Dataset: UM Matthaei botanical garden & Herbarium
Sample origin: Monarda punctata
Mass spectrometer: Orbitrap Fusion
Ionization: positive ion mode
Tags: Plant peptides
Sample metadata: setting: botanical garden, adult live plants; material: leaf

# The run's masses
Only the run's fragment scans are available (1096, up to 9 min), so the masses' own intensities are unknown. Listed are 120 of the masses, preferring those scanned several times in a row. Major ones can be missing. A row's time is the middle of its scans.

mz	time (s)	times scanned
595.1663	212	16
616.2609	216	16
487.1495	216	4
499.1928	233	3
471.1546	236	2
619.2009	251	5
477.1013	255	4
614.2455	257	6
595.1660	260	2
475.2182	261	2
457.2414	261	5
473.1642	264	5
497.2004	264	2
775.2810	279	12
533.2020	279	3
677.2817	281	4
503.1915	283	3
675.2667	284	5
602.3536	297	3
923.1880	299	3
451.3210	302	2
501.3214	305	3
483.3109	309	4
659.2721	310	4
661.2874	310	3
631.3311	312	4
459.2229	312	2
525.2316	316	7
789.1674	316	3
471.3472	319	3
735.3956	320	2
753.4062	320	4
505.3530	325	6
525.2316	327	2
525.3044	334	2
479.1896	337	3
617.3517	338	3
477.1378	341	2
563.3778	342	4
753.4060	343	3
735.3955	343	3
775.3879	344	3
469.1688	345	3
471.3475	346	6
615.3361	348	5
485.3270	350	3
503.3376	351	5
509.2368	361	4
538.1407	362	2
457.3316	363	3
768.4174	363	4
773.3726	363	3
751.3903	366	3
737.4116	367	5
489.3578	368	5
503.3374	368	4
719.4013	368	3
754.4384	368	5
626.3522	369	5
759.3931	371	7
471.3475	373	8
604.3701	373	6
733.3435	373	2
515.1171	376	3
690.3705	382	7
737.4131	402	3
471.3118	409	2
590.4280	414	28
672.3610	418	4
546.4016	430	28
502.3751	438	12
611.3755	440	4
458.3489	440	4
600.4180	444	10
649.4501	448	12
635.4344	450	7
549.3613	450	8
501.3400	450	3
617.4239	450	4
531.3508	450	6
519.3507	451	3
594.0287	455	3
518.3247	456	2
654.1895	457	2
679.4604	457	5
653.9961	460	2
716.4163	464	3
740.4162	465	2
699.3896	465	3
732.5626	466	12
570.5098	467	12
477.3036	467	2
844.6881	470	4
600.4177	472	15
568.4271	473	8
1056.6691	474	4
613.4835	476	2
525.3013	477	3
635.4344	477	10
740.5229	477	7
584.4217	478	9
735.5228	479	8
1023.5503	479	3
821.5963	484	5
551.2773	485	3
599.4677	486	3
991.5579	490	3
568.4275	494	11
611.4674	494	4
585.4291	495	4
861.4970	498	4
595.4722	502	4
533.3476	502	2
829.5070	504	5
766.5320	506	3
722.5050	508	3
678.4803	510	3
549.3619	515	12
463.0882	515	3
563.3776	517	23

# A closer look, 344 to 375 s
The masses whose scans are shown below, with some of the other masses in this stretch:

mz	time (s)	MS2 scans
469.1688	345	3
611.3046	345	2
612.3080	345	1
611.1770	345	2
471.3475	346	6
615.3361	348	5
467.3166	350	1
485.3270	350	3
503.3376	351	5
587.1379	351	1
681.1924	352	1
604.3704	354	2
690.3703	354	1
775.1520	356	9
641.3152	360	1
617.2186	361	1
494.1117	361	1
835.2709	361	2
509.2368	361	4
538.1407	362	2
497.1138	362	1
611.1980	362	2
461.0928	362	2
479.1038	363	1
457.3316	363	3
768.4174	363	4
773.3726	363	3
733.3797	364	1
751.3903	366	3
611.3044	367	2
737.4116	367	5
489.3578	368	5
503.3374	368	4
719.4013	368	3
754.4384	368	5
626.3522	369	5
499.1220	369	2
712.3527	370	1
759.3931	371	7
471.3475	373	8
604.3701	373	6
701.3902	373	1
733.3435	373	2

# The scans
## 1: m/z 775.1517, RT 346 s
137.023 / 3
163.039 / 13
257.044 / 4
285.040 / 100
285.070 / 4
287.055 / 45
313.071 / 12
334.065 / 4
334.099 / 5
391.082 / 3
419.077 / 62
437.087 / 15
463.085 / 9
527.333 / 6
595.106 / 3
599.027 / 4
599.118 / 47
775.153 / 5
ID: Best ion formula, uncertain: C38H31O18+.
Peaks:
- 163.039 C9H7O3+
- 257.044 C14H9O5+
- 285.040 C15H9O6+
- 287.055 C15H11O6+
- 313.071 C17H13O6+
- 419.077 C23H15O8+
- 437.087 C23H17O9+
- 599.118 C32H23O12+
- 775.153 C38H31O18+ (precursor)

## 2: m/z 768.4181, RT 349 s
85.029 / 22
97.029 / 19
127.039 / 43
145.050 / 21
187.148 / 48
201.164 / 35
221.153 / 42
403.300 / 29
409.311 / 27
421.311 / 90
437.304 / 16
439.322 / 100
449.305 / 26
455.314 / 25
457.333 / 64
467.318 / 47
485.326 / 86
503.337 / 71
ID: Ion C39H62NO14+, likely [M+NH4]+ of C39H58O14; structure open.
Peaks:
- 85.029 C4H5O2+
- 97.029 C5H5O2+
- 127.039 C6H7O3+
- 145.050 C6H9O4+
- 187.148 C14H19+
- 201.164 C15H21+
- 221.153 C14H21O2+
- 403.300 C29H39O+
- 409.311 C28H41O2+
- 421.311 C29H41O2+
- 437.304 C29H41O3+
- 439.322 C29H43O3+
- 449.305 C30H41O3+
- 457.333 C29H45O4+
- 467.318 C30H43O4+
- 485.326 C30H45O5+
- 503.337 C30H47O6+

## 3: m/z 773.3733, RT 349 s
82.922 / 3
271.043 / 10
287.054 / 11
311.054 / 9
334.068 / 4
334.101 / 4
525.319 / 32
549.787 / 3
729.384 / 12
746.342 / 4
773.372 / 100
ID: Elutes with scan 2, and together they fit one molecule, C39H58O14, as [M+NH4]+ there and [M+Na]+ here. The ion is then C39H58NaO14+.
Peaks:
- 271.043 C9H12NaO8+
- 287.054 C13H12NaO6+
- 311.054 C17H11O6+
- 334.068 C16H14O8+•
- 525.319 C30H46NaO6+
- 729.384 C38H58NaO12+ loss of CO2
- 773.372 C39H58NaO14+ (precursor)

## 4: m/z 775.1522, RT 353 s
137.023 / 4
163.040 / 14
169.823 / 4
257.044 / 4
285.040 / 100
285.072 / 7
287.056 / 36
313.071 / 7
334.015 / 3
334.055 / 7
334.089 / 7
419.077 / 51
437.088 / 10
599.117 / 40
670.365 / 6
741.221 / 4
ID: Best ion formula, uncertain: C38H31O18+.
Peaks:
- 163.040 C9H7O3+
- 257.044 C14H9O5+
- 285.040 C15H9O6+
- 287.056 C15H11O6+
- 313.071 C17H13O6+
- 419.077 C23H15O8+
- 437.088 C23H17O9+
- 599.117 C32H23O12+

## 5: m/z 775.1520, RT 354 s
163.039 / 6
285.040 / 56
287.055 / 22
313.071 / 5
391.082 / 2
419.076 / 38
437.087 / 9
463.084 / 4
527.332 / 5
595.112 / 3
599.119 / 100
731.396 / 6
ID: Best ion formula, uncertain: C38H31O18+.
Peaks:
- 163.039 C9H7O3+
- 285.040 C15H9O6+
- 287.055 C15H11O6+
- 313.071 C17H13O6+
- 419.076 C23H15O8+
- 437.087 C23H17O9+
- 599.119 C32H23O12+

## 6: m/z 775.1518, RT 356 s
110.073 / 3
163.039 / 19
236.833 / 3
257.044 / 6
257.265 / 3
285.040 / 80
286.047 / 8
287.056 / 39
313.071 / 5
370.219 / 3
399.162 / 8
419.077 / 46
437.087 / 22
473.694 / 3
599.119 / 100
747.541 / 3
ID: Best ion formula, uncertain: C38H31O18+.
Peaks:
- 163.039 C9H7O3+
- 257.044 C14H9O5+
- 285.040 C15H9O6+
- 287.056 C15H11O6+
- 313.071 C17H13O6+
- 419.077 C23H15O8+
- 437.087 C23H17O9+
- 599.119 C32H23O12+

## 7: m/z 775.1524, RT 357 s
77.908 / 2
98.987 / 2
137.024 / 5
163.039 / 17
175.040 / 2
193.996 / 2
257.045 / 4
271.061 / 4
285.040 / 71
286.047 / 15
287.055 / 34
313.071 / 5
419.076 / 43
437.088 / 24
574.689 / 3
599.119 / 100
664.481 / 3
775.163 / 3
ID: Best ion formula, uncertain: C38H31O18+.
Peaks:
- 137.024 C7H5O3+
- 163.039 C9H7O3+
- 285.040 C15H9O6+
- 286.047 C15H10O6+•
- 287.055 C15H11O6+
- 313.071 C17H13O6+
- 419.076 C23H15O8+
- 437.088 C23H17O9+
- 599.119 C32H23O12+

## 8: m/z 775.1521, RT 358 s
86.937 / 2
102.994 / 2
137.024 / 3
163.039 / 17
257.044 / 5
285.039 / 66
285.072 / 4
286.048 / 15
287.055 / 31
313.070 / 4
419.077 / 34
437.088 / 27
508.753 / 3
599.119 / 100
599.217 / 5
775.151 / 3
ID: Best ion formula, uncertain: C38H31O18+.
Peaks:
- 163.039 C9H7O3+
- 285.039 C15H9O6+
- 286.048 C15H10O6+•
- 287.055 C15H11O6+
- 419.077 C23H15O8+
- 437.088 C23H17O9+
- 599.119 C32H23O12+
- 775.151 C38H31O18+ (precursor)

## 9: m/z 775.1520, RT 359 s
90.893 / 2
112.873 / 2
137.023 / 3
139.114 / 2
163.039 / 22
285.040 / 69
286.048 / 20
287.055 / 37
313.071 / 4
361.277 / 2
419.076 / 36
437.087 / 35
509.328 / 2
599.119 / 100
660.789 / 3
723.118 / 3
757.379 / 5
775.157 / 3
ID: Best ion formula, uncertain: C38H31O18+.
Peaks:
- 163.039 C9H7O3+
- 285.040 C15H9O6+
- 286.048 C15H10O6+•
- 287.055 C15H11O6+
- 419.076 C23H15O8+
- 437.087 C23H17O9+
- 599.119 C32H23O12+
- 775.157 C38H31O18+ (precursor)

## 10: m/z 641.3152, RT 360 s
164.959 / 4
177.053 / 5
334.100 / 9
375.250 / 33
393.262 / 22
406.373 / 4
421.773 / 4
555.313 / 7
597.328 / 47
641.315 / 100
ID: Ion C30H50NaO13+, likely [M+Na]+ of C30H50O13; structure open.
Peaks:
- 177.053 C8H10NaO3+
- 375.250 C21H36NaO4+
- 393.262 C21H38NaO5+
- 555.313 C27H48NaO10+ loss of C3H2O3
- 597.328 C29H50NaO11+ loss of CO2
- 641.315 C30H50NaO13+ (precursor)

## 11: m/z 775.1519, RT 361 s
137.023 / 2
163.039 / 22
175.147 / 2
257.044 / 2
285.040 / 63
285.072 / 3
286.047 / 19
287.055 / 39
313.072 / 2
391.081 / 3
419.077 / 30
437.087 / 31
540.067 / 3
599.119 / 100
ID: Best ion formula, uncertain: C38H31O18+.
Peaks:
- 163.039 C9H7O3+
- 285.040 C15H9O6+
- 286.047 C15H10O6+•
- 287.055 C15H11O6+
- 419.077 C23H15O8+
- 437.087 C23H17O9+
- 599.119 C32H23O12+

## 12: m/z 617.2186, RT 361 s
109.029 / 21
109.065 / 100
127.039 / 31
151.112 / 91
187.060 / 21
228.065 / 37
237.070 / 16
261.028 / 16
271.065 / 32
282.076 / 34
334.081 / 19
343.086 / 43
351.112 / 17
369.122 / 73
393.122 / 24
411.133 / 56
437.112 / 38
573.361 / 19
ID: Fragments with one fitting formula: 151.112 C10H15O+, 127.039 C6H7O3+, 109.065 C7H9O+, 109.029 C6H5O2+.

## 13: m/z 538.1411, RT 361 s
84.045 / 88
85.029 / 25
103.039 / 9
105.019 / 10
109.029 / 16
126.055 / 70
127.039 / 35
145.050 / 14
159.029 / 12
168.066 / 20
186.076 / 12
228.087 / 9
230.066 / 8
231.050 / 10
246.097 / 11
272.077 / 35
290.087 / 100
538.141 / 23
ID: Best ion formula, uncertain: C20H28NO16+.
Peaks:
- 84.045 C4H6NO+
- 85.029 C4H5O2+
- 103.039 C4H7O3+
- 105.019 C3H5O4+
- 109.029 C6H5O2+
- 126.055 C6H8NO2+
- 127.039 C6H7O3+
- 145.050 C6H9O4+
- 159.029 C6H7O5+
- 168.066 C8H10NO3+
- 186.076 C8H12NO4+
- 228.087 C10H14NO5+
- 230.066 C9H12NO6+
- 231.050 C9H11O7+
- 246.097 C10H16NO6+
- 272.077 C11H14NO7+
- 290.087 C11H16NO8+
- 538.141 C20H28NO16+ (precursor)

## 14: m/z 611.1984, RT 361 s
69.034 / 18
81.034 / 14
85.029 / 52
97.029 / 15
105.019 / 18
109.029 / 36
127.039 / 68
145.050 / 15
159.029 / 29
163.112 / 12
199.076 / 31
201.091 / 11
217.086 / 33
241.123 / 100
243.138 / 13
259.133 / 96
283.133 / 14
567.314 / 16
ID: Ion C28H35O15+, likely [M+H]+ of C28H34O15; structure open.
Peaks:
- 69.034 C4H5O+
- 81.034 C5H5O+
- 85.029 C4H5O2+
- 97.029 C5H5O2+
- 105.019 C3H5O4+
- 109.029 C6H5O2+
- 127.039 C6H7O3+
- 145.050 C6H9O4+
- 159.029 C6H7O5+
- 163.112 C11H15O+
- 199.076 C13H11O2+
- 201.091 C13H13O2+
- 217.086 C13H13O3+
- 241.123 C16H17O2+
- 243.138 C16H19O2+
- 259.133 C16H19O3+
- 283.133 C18H19O3+

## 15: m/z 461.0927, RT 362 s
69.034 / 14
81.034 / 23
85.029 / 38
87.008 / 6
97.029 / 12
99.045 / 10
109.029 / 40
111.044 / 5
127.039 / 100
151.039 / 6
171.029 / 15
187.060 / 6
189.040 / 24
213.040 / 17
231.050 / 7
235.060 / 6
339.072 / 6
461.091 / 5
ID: Best ion formula, uncertain: C18H21O14+.
Peaks:
- 69.034 C4H5O+
- 81.034 C5H5O+
- 85.029 C4H5O2+
- 87.008 C3H3O3+
- 97.029 C5H5O2+
- 99.045 C5H7O2+
- 109.029 C6H5O2+
- 111.044 C6H7O2+
- 127.039 C6H7O3+
- 151.039 C8H7O3+
- 171.029 C7H7O5+
- 187.060 C8H11O5+
- 189.040 C7H9O6+
- 213.040 C9H9O6+
- 231.050 C9H11O7+
- 235.060 C12H11O5+
- 339.072 C15H15O9+
- 461.091 C18H21O14+ (precursor)

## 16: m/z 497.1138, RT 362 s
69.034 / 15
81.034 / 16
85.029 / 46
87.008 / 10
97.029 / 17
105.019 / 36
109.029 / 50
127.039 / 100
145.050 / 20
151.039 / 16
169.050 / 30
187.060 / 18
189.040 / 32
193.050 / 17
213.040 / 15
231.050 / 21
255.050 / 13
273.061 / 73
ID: Best ion formula, uncertain: C18H25O16+.
Peaks:
- 69.034 C4H5O+
- 81.034 C5H5O+
- 85.029 C4H5O2+
- 87.008 C3H3O3+
- 97.029 C5H5O2+
- 105.019 C3H5O4+
- 109.029 C6H5O2+
- 127.039 C6H7O3+
- 145.050 C6H9O4+
- 151.039 C8H7O3+
- 169.050 C8H9O4+
- 187.060 C8H11O5+
- 189.040 C7H9O6+
- 193.050 C10H9O4+
- 213.040 C9H9O6+
- 231.050 C9H11O7+
- 255.050 C11H11O7+
- 273.061 C11H13O8+

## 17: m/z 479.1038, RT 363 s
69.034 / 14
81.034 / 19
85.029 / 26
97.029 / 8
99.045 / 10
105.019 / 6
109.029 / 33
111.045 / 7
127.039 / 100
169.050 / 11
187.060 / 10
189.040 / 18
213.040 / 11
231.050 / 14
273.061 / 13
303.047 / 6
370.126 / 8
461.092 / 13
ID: Best ion formula, uncertain: C18H23O15+.
Peaks:
- 69.034 C4H5O+
- 81.034 C5H5O+
- 85.029 C4H5O2+
- 97.029 C5H5O2+
- 99.045 C5H7O2+
- 105.019 C3H5O4+
- 109.029 C6H5O2+
- 111.045 C6H7O2+
- 127.039 C6H7O3+
- 169.050 C8H9O4+
- 187.060 C8H11O5+
- 189.040 C7H9O6+
- 213.040 C9H9O6+
- 231.050 C9H11O7+
- 273.061 C11H13O8+
- 461.092 C18H21O14+ loss of H2O

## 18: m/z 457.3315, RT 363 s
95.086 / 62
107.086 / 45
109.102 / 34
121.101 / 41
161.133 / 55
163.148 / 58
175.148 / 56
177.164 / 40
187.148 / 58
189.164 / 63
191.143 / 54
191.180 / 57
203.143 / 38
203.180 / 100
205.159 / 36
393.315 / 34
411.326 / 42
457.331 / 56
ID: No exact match. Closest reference: Platanic acid, CC(=O)C1CCC2(C(=O)O)CCC3(C)C(CCC4C5(C)CCC(O)C(C)(C)C5CCC43C)C12 ([M+H]+ 459.3469), shifted by -2.0157 (-H2). That gives C29H44O4 ([M+H]+). The link is tentative.
Peaks:
- 95.086 C7H11+
- 107.086 C8H11+
- 109.102 C8H13+
- 121.101 C9H13+
- 161.133 C12H17+
- 163.148 C12H19+
- 175.148 C13H19+
- 177.164 C13H21+
- 187.148 C14H19+
- 189.164 C14H21+
- 191.143 C13H19O+
- 191.180 C14H23+
- 203.143 C14H19O+
- 203.180 C15H23+
- 205.159 C14H21O+
- 393.315 C28H41O+ loss of CH2O2 + H2O
- 411.326 C28H43O2+ loss of CH2O2
- 457.331 C29H45O4+ (precursor)

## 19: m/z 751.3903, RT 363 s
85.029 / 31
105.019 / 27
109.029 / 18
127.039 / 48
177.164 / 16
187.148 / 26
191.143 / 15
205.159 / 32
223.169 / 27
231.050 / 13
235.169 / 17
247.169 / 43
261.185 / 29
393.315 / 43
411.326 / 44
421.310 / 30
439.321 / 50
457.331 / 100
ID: This mass peaks at the same time as that of scan 2, and together they fit one molecule, C39H58O14, as [M+NH4]+ there and [M+H]+ here. Likely CC1(C)CCC2(C(=O)O)CCC3(C)C(=CCC4C5(C)CC(O)C(O)C(C)(C(=O)OC6OC(COC(=O)CC(=O)O)C(O)C(O)C6O)C5CCC43C)C2C1 or a close isomer (C39H58O14, [M+H]+).
Candidates for C39H58O14 [M+H]+, with the chance of each:
- CC1(C)CCC2(C(=O)O)CCC3(C)C(=CCC4C5(C)CC(O)C(O)C(C)(C(=O)OC6OC(COC(=O)CC(=O)O)C(O)C(O)C6O)C5CCC43C)C2C1 0.41
- not listed 0.59
Peaks:
- 85.029 C4H5O2+
- 105.019 C3H5O4+
- 109.029 C6H5O2+
- 127.039 C6H7O3+
- 177.164 C13H21+
- 187.148 C14H19+
- 191.143 C13H19O+
- 205.159 C14H21O+
- 223.169 C14H23O2+
- 231.050 C9H11O7+
- 235.169 C15H23O2+
- 247.169 C16H23O2+
- 261.185 C17H25O2+
- 393.315 C28H41O+
- 411.326 C28H43O2+
- 421.310 C29H41O2+
- 439.321 C29H43O3+
- 457.331 C29H45O4+

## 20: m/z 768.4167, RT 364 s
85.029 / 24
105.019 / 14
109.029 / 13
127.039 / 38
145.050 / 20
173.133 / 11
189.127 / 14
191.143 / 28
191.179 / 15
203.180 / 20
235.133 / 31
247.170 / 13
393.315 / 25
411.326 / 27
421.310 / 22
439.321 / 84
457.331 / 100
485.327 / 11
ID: Appears at about the same time as scan 19, and together they fit one molecule, C39H58O14, as [M+H]+ there and [M+NH4]+ here. [M+NH4]+ of C39H58O14: CC1(C)CCC2(C(=O)O)CCC3(C)C(=CCC4C5(C)CC(O)C(O)C(C)(C(=O)OC6OC(COC(=O)CC(=O)O)C(O)C(O)C6O)C5CCC43C)C2C1, or an isomer much like it.
Candidates for C39H58O14 [M+NH4]+, with the chance of each:
- CC1(C)CCC2(C(=O)O)CCC3(C)C(=CCC4C5(C)CC(O)C(O)C(C)(C(=O)OC6OC(COC(=O)CC(=O)O)C(O)C(O)C6O)C5CCC43C)C2C1 0.48
- not listed 0.52
Peaks:
- 85.029 C4H5O2+
- 105.019 C3H5O4+
- 109.029 C6H5O2+
- 127.039 C6H7O3+
- 145.050 C6H9O4+
- 173.133 C13H17+
- 189.127 C13H17O+
- 191.143 C13H19O+
- 191.179 C14H23+
- 203.180 C15H23+
- 235.133 C14H19O3+
- 247.170 C16H23O2+
- 393.315 C28H41O+
- 411.326 C28H43O2+
- 421.310 C29H41O2+
- 439.321 C29H43O3+
- 457.331 C29H45O4+
- 485.327 C30H45O5+

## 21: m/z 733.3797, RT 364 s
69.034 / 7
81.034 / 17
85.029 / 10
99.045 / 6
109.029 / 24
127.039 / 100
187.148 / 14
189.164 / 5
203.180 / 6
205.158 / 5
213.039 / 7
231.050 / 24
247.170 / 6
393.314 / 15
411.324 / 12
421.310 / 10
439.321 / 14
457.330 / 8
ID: Best ion formula, uncertain: C39H57O13+. This ion alone may not settle the call.
Peaks:
- 69.034 C4H5O+
- 81.034 C5H5O+
- 85.029 C4H5O2+
- 99.045 C5H7O2+
- 109.029 C6H5O2+
- 127.039 C6H7O3+
- 187.148 C14H19+
- 189.164 C14H21+
- 203.180 C15H23+
- 205.158 C14H21O+
- 213.039 C9H9O6+
- 231.050 C9H11O7+
- 247.170 C16H23O2+
- 421.310 C29H41O2+
- 439.321 C29H43O3+

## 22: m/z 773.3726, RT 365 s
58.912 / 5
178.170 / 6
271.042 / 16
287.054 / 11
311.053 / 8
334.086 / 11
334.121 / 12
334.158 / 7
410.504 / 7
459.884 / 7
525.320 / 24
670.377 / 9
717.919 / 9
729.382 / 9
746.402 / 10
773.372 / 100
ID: Comes out with scan 19, and together they fit one molecule, C39H58O14, as [M+H]+ there and [M+Na]+ here. That would make the ion C39H58NaO14+.
Peaks:
- 287.054 C15H11O6+
- 311.053 C15H12NaO6+
- 334.121 C21H18O4+•
- 334.158 C22H22O3+•
- 729.382 C38H58NaO12+ loss of CO2
- 773.372 C39H58NaO14+ (precursor)

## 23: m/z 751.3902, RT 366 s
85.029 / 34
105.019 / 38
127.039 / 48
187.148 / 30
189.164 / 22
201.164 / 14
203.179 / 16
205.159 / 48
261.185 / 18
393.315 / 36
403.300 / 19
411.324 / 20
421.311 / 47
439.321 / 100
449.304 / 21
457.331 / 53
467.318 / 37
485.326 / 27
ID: This mass peaks at the same time as that of scan 2, and together they fit one molecule, C39H58O14, as [M+NH4]+ there and [M+H]+ here. That would make the ion C39H59O14+.
Candidates for C39H58O14 [M+H]+, with the chance of each:
- CC1(C)CCC2(C(=O)O)CCC3(C)C(=CCC4C5(C)CC(O)C(O)C(C)(C(=O)OC6OC(COC(=O)CC(=O)O)C(O)C(O)C6O)C5CCC43C)C2C1 0.10
- not listed 0.90
Peaks:
- 85.029 C4H5O2+
- 105.019 C3H5O4+
- 127.039 C6H7O3+
- 187.148 C14H19+
- 189.164 C14H21+
- 201.164 C15H21+
- 203.179 C15H23+
- 205.159 C14H21O+
- 261.185 C17H25O2+
- 393.315 C28H41O+
- 403.300 C29H39O+
- 421.311 C29H41O2+
- 439.321 C29H43O3+
- 457.331 C29H45O4+
- 467.318 C30H43O4+
- 485.326 C30H45O5+

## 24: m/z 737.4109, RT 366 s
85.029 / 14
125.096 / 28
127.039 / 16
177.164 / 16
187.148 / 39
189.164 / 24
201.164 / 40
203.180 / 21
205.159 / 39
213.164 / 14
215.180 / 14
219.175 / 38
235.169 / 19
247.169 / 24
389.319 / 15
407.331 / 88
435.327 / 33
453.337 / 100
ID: Ion C39H61O13+, likely [M+H]+ of C39H60O13; structure open.
Peaks:
- 85.029 C4H5O2+
- 125.096 C8H13O+
- 127.039 C6H7O3+
- 177.164 C13H21+
- 187.148 C14H19+
- 189.164 C14H21+
- 201.164 C15H21+
- 203.180 C15H23+
- 205.159 C14H21O+
- 213.164 C16H21+
- 215.180 C16H23+
- 219.175 C15H23O+
- 235.169 C15H23O2+
- 247.169 C16H23O2+
- 407.331 C29H43O+
- 435.327 C30H43O2+
- 453.337 C30H45O3+

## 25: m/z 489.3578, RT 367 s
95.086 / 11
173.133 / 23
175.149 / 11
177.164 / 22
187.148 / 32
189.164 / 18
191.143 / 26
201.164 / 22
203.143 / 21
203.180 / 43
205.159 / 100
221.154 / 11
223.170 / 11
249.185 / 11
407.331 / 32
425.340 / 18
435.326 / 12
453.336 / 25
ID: [M+H]+ of C30H48O5: bayogenin, CC1(C)CCC2(C(=O)O)CCC3(C)C(=CCC4C5(C)CC(O)C(O)C(C)(CO)C5CCC43C)C2C1, or an isomer much like it.
Peaks:
- 95.086 C7H11+
- 173.133 C13H17+
- 175.149 C13H19+
- 177.164 C13H21+
- 187.148 C14H19+
- 189.164 C14H21+
- 191.143 C13H19O+
- 201.164 C15H21+
- 203.143 C14H19O+
- 203.180 C15H23+
- 205.159 C14H21O+
- 221.154 C14H21O2+
- 223.170 C14H23O2+
- 249.185 C16H25O2+
- 407.331 C29H43O+
- 435.326 C30H43O2+ loss of 3 H2O
- 453.336 C30H45O3+ loss of 2 H2O

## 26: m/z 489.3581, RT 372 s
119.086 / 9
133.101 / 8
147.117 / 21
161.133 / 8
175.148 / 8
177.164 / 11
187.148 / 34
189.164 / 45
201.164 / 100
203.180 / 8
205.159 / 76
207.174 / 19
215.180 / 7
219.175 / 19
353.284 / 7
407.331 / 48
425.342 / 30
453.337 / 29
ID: Level 3: C30H48O5 | [M+H]+ | euscaphic acid or isomer | CC1CCC2(C(=O)O)CCC3(C)C(=CCC4C5(C)CC(O)C(O)C(C)(C)C5CCC43C)C2C1(C)O The isomer arjunic acid (CC1(C)CCC2(C(=O)O)CCC3(C)C(=CCC4C5(C)CC(O)C(O)C(C)(C)C5CCC43C)C2C1O) fits about as well.
Peaks:
- 119.086 C9H11+
- 133.101 C10H13+
- 147.117 C11H15+
- 161.133 C12H17+
- 175.148 C13H19+
- 177.164 C13H21+
- 187.148 C14H19+
- 189.164 C14H21+
- 201.164 C15H21+
- 205.159 C14H21O+
- 207.174 C14H23O+
- 219.175 C15H23O+
- 407.331 C29H43O+
- 425.342 C29H45O2+ loss of CH2O2 + H2O
- 453.337 C30H45O3+ loss of 2 H2O

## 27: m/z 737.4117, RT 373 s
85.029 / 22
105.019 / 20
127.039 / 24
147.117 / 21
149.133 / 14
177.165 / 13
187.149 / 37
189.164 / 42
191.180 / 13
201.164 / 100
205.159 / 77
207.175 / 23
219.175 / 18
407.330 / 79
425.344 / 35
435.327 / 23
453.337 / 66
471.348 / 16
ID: Ion C39H61O13+, likely [M+H]+ of C39H60O13; structure open.
Peaks:
- 85.029 C4H5O2+
- 105.019 C3H5O4+
- 127.039 C6H7O3+
- 147.117 C11H15+
- 149.133 C11H17+
- 177.165 C13H21+
- 187.149 C14H19+
- 189.164 C14H21+
- 191.180 C14H23+
- 201.164 C15H21+
- 205.159 C14H21O+
- 207.175 C14H23O+
- 219.175 C15H23O+
- 407.330 C29H43O+
- 435.327 C30H43O2+
- 453.337 C30H45O3+
- 471.348 C30H47O4+

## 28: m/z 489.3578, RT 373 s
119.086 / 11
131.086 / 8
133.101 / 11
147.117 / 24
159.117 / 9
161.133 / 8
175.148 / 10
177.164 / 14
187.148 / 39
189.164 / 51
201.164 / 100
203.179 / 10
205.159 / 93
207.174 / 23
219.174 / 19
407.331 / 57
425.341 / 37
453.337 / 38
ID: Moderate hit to euscaphic acid, CC1CCC2(C(=O)O)CCC3(C)C(=CCC4C5(C)CC(O)C(O)C(C)(C)C5CCC43C)C2C1(C)O; C30H48O5 as [M+H]+. The formula is firmer than the structure. Ambiguous: uncaric acid (CC1CCC2(C(=O)O)CCC3(C)C(=CCC4C5(C)CCC(O)C(C)(C)C5C(O)CC43C)C2C1(C)O) fits too.
Peaks:
- 119.086 C9H11+
- 131.086 C10H11+
- 133.101 C10H13+
- 147.117 C11H15+
- 159.117 C12H15+
- 161.133 C12H17+
- 175.148 C13H19+
- 177.164 C13H21+
- 187.148 C14H19+
- 189.164 C14H21+
- 201.164 C15H21+
- 205.159 C14H21O+
- 207.174 C14H23O+
- 219.174 C15H23O+
- 407.331 C29H43O+
- 425.341 C29H45O2+ loss of CH2O2 + H2O
- 453.337 C30H45O3+ loss of 2 H2O

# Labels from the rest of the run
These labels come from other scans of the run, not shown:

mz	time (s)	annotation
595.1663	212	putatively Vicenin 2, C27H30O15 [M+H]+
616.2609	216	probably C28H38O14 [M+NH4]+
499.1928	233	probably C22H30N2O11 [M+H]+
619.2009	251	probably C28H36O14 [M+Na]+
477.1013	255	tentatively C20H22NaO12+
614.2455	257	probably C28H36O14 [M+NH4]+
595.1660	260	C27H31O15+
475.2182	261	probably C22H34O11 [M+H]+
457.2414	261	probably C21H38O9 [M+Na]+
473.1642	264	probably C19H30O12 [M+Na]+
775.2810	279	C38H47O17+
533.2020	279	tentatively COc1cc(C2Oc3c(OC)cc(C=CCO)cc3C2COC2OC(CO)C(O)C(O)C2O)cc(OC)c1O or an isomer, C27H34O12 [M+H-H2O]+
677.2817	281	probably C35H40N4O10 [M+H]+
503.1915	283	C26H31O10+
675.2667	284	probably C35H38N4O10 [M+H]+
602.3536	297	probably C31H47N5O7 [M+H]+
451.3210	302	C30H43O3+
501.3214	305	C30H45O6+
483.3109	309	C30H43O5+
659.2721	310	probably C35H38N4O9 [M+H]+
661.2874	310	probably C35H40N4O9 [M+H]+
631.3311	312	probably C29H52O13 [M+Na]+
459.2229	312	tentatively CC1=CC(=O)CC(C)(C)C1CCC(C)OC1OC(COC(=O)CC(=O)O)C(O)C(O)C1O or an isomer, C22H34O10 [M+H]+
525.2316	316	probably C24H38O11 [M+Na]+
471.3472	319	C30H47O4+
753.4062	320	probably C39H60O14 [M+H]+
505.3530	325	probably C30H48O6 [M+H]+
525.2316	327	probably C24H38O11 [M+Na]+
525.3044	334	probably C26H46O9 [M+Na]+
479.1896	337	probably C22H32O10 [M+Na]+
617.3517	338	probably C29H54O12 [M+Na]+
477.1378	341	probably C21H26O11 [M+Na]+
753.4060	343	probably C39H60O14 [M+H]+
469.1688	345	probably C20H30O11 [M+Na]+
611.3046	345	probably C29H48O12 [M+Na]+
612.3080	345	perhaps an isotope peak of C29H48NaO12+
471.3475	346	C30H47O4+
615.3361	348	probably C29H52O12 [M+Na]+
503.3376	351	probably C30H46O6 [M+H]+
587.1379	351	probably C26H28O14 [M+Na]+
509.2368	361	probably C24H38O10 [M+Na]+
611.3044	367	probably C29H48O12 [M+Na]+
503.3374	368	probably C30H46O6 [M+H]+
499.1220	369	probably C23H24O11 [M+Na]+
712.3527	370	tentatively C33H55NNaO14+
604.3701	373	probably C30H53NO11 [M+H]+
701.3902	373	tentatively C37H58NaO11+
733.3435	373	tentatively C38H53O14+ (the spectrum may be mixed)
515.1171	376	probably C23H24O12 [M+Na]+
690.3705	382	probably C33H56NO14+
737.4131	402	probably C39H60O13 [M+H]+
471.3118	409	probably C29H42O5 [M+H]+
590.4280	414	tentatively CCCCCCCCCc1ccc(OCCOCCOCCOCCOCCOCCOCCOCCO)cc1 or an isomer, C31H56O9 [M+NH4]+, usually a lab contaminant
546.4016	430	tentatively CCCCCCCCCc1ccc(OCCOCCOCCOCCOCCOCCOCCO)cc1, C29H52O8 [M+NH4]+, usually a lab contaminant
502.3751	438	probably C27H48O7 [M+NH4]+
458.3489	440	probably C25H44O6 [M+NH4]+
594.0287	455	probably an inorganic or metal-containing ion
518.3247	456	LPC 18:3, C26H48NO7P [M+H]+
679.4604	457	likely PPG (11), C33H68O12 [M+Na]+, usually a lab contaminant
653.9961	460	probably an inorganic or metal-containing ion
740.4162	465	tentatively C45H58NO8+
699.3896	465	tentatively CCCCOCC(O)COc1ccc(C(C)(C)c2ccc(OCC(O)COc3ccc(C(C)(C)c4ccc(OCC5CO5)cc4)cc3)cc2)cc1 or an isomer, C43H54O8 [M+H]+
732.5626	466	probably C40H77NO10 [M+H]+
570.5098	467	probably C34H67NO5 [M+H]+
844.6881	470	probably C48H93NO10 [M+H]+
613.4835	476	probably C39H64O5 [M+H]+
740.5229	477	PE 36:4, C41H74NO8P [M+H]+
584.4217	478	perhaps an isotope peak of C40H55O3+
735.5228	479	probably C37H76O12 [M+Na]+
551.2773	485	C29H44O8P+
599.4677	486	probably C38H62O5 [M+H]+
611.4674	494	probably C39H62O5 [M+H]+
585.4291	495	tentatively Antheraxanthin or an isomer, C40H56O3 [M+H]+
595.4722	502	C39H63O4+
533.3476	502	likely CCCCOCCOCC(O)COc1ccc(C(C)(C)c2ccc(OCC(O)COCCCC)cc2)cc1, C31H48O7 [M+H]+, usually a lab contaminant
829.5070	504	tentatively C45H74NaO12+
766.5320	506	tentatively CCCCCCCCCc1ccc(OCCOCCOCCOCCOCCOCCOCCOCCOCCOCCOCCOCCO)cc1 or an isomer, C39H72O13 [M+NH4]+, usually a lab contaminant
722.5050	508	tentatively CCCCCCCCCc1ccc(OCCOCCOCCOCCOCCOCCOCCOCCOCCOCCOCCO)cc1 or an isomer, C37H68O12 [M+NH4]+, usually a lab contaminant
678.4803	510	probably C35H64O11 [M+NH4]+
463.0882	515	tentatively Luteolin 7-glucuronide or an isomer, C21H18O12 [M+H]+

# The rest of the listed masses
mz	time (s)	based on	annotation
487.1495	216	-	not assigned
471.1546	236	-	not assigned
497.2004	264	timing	probably [M+Na]+ of the molecule that gives 475.2182 (C22H34O11)
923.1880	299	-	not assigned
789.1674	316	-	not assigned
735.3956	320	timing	probably [M+H-H2O]+ of the molecule that gives 753.4062 (C39H60O14)
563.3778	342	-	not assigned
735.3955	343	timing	probably [M+H-H2O]+ of the molecule that gives 753.4060 (C39H60O14)
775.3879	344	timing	probably [M+Na]+ of the molecule that gives 753.4060 (C39H60O14)
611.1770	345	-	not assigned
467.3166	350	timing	probably [M+H-2H2O]+ of the molecule that gives 503.3376 (C30H46O6)
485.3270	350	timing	probably [M+H-H2O]+ of the molecule that gives 503.3376 (C30H46O6)
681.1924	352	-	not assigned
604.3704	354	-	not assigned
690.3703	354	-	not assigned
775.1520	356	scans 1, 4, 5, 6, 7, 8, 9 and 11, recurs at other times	tentatively C38H31O18+ (perhaps background, or a peak's tail)
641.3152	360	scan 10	probably C30H50O13 [M+Na]+
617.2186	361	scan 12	not assigned
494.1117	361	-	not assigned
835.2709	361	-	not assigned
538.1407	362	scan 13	tentatively C20H28NO16+
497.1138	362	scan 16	tentatively C18H25O16+
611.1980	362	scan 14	probably C28H34O15 [M+H]+
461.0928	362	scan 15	tentatively C18H21O14+
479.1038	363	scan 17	tentatively C18H23O15+
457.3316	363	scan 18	probably C29H44O4 [M+H]+
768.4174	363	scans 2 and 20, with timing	probably [M+NH4]+ of the molecule that gives 751.3903 (C39H58O14)
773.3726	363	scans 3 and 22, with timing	probably [M+Na]+ of the molecule that gives 751.3903 (C39H58O14)
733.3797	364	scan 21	tentatively C39H57O13+
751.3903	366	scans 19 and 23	likely CC1(C)CCC2(C(=O)O)CCC3(C)C(=CCC4C5(C)CC(O)C(O)C(C)(C(=O)OC6OC(COC(=O)CC(=O)O)C(O)C(O)C6O)C5CCC43C)C2C1 or an isomer, C39H58O14 [M+H]+
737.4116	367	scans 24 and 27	probably C39H60O13 [M+H]+
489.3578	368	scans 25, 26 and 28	bayogenin or an isomer, C30H48O5 [M+H]+
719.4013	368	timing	probably [M+H-H2O]+ of the molecule that gives 737.4116 (C39H60O13)
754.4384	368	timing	probably [M+NH4]+ of the molecule that gives 737.4116 (C39H60O13)
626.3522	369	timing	probably [M+Na]+ of the molecule that gives 604.3701 (C30H53NO11)
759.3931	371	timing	probably [M+Na]+ of the molecule that gives 737.4116 (C39H60O13)
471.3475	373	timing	probably [M+H-H2O]+ of the molecule that gives 489.3578 (bayogenin or an isomer)
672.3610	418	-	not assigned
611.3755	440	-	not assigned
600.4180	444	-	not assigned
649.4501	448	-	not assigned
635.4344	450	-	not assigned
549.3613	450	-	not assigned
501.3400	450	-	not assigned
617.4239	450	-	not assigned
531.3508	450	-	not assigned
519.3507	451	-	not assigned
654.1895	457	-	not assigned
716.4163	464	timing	probably [M+NH4]+ of the molecule that gives 699.3896 (C43H54O8)
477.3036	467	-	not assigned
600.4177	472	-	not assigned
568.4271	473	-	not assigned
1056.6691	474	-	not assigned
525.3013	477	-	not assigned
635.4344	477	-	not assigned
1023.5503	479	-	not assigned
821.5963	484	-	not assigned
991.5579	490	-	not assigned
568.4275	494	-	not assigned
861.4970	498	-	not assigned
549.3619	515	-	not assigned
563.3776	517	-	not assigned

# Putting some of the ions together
- At 261 s, 2 masses probably come from one molecule, C22H34O11: 475.2182 [M+H]+ and 497.2004 [M+Na]+.
- At 320 s, 2 masses probably come from one molecule, C39H60O14: 753.4062 [M+H]+ and 735.3956 [M+H-H2O]+.
- At 343 s, 3 masses probably come from one molecule, C39H60O14: 753.4060 [M+H]+, 775.3879 [M+Na]+ and 735.3955 [M+H-H2O]+.
- At 351 s, 3 masses probably come from one molecule, C30H46O6: 503.3376 [M+H]+, 485.3270 [M+H-H2O]+ and 467.3166 [M+H-2H2O]+.
- At 366 s, 3 masses probably come from one molecule, likely CC1(C)CCC2(C(=O)O)CCC3(C)C(=CCC4C5(C)CC(O)C(O)C(C)(C(=O)OC6OC(COC(=O)CC(=O)O)C(O)C(O)C6O)C5CCC43C)C2C1 or an isomer (C39H58O14): 751.3903 [M+H]+, 773.3726 [M+Na]+ and 768.4174 [M+NH4]+.
- At 367 s, 4 masses probably come from one molecule, C39H60O13: 737.4116 [M+H]+, 759.3931 [M+Na]+, 754.4384 [M+NH4]+ and 719.4013 [M+H-H2O]+.
- At 368 s, 2 masses probably come from one molecule, bayogenin or an isomer (C30H48O5): 489.3578 [M+H]+ and 471.3475 [M+H-H2O]+.
- At 373 s, 2 masses probably come from one molecule, C30H53NO11: 604.3701 [M+H]+ and 626.3522 [M+Na]+.
- At 465 s, 2 masses probably come from one molecule, tentatively CCCCOCC(O)COc1ccc(C(C)(C)c2ccc(OCC(O)COc3ccc(C(C)(C)c4ccc(OCC5CO5)cc4)cc3)cc2)cc1 or an isomer (C43H54O8): 699.3896 [M+H]+ and 716.4163 [M+NH4]+.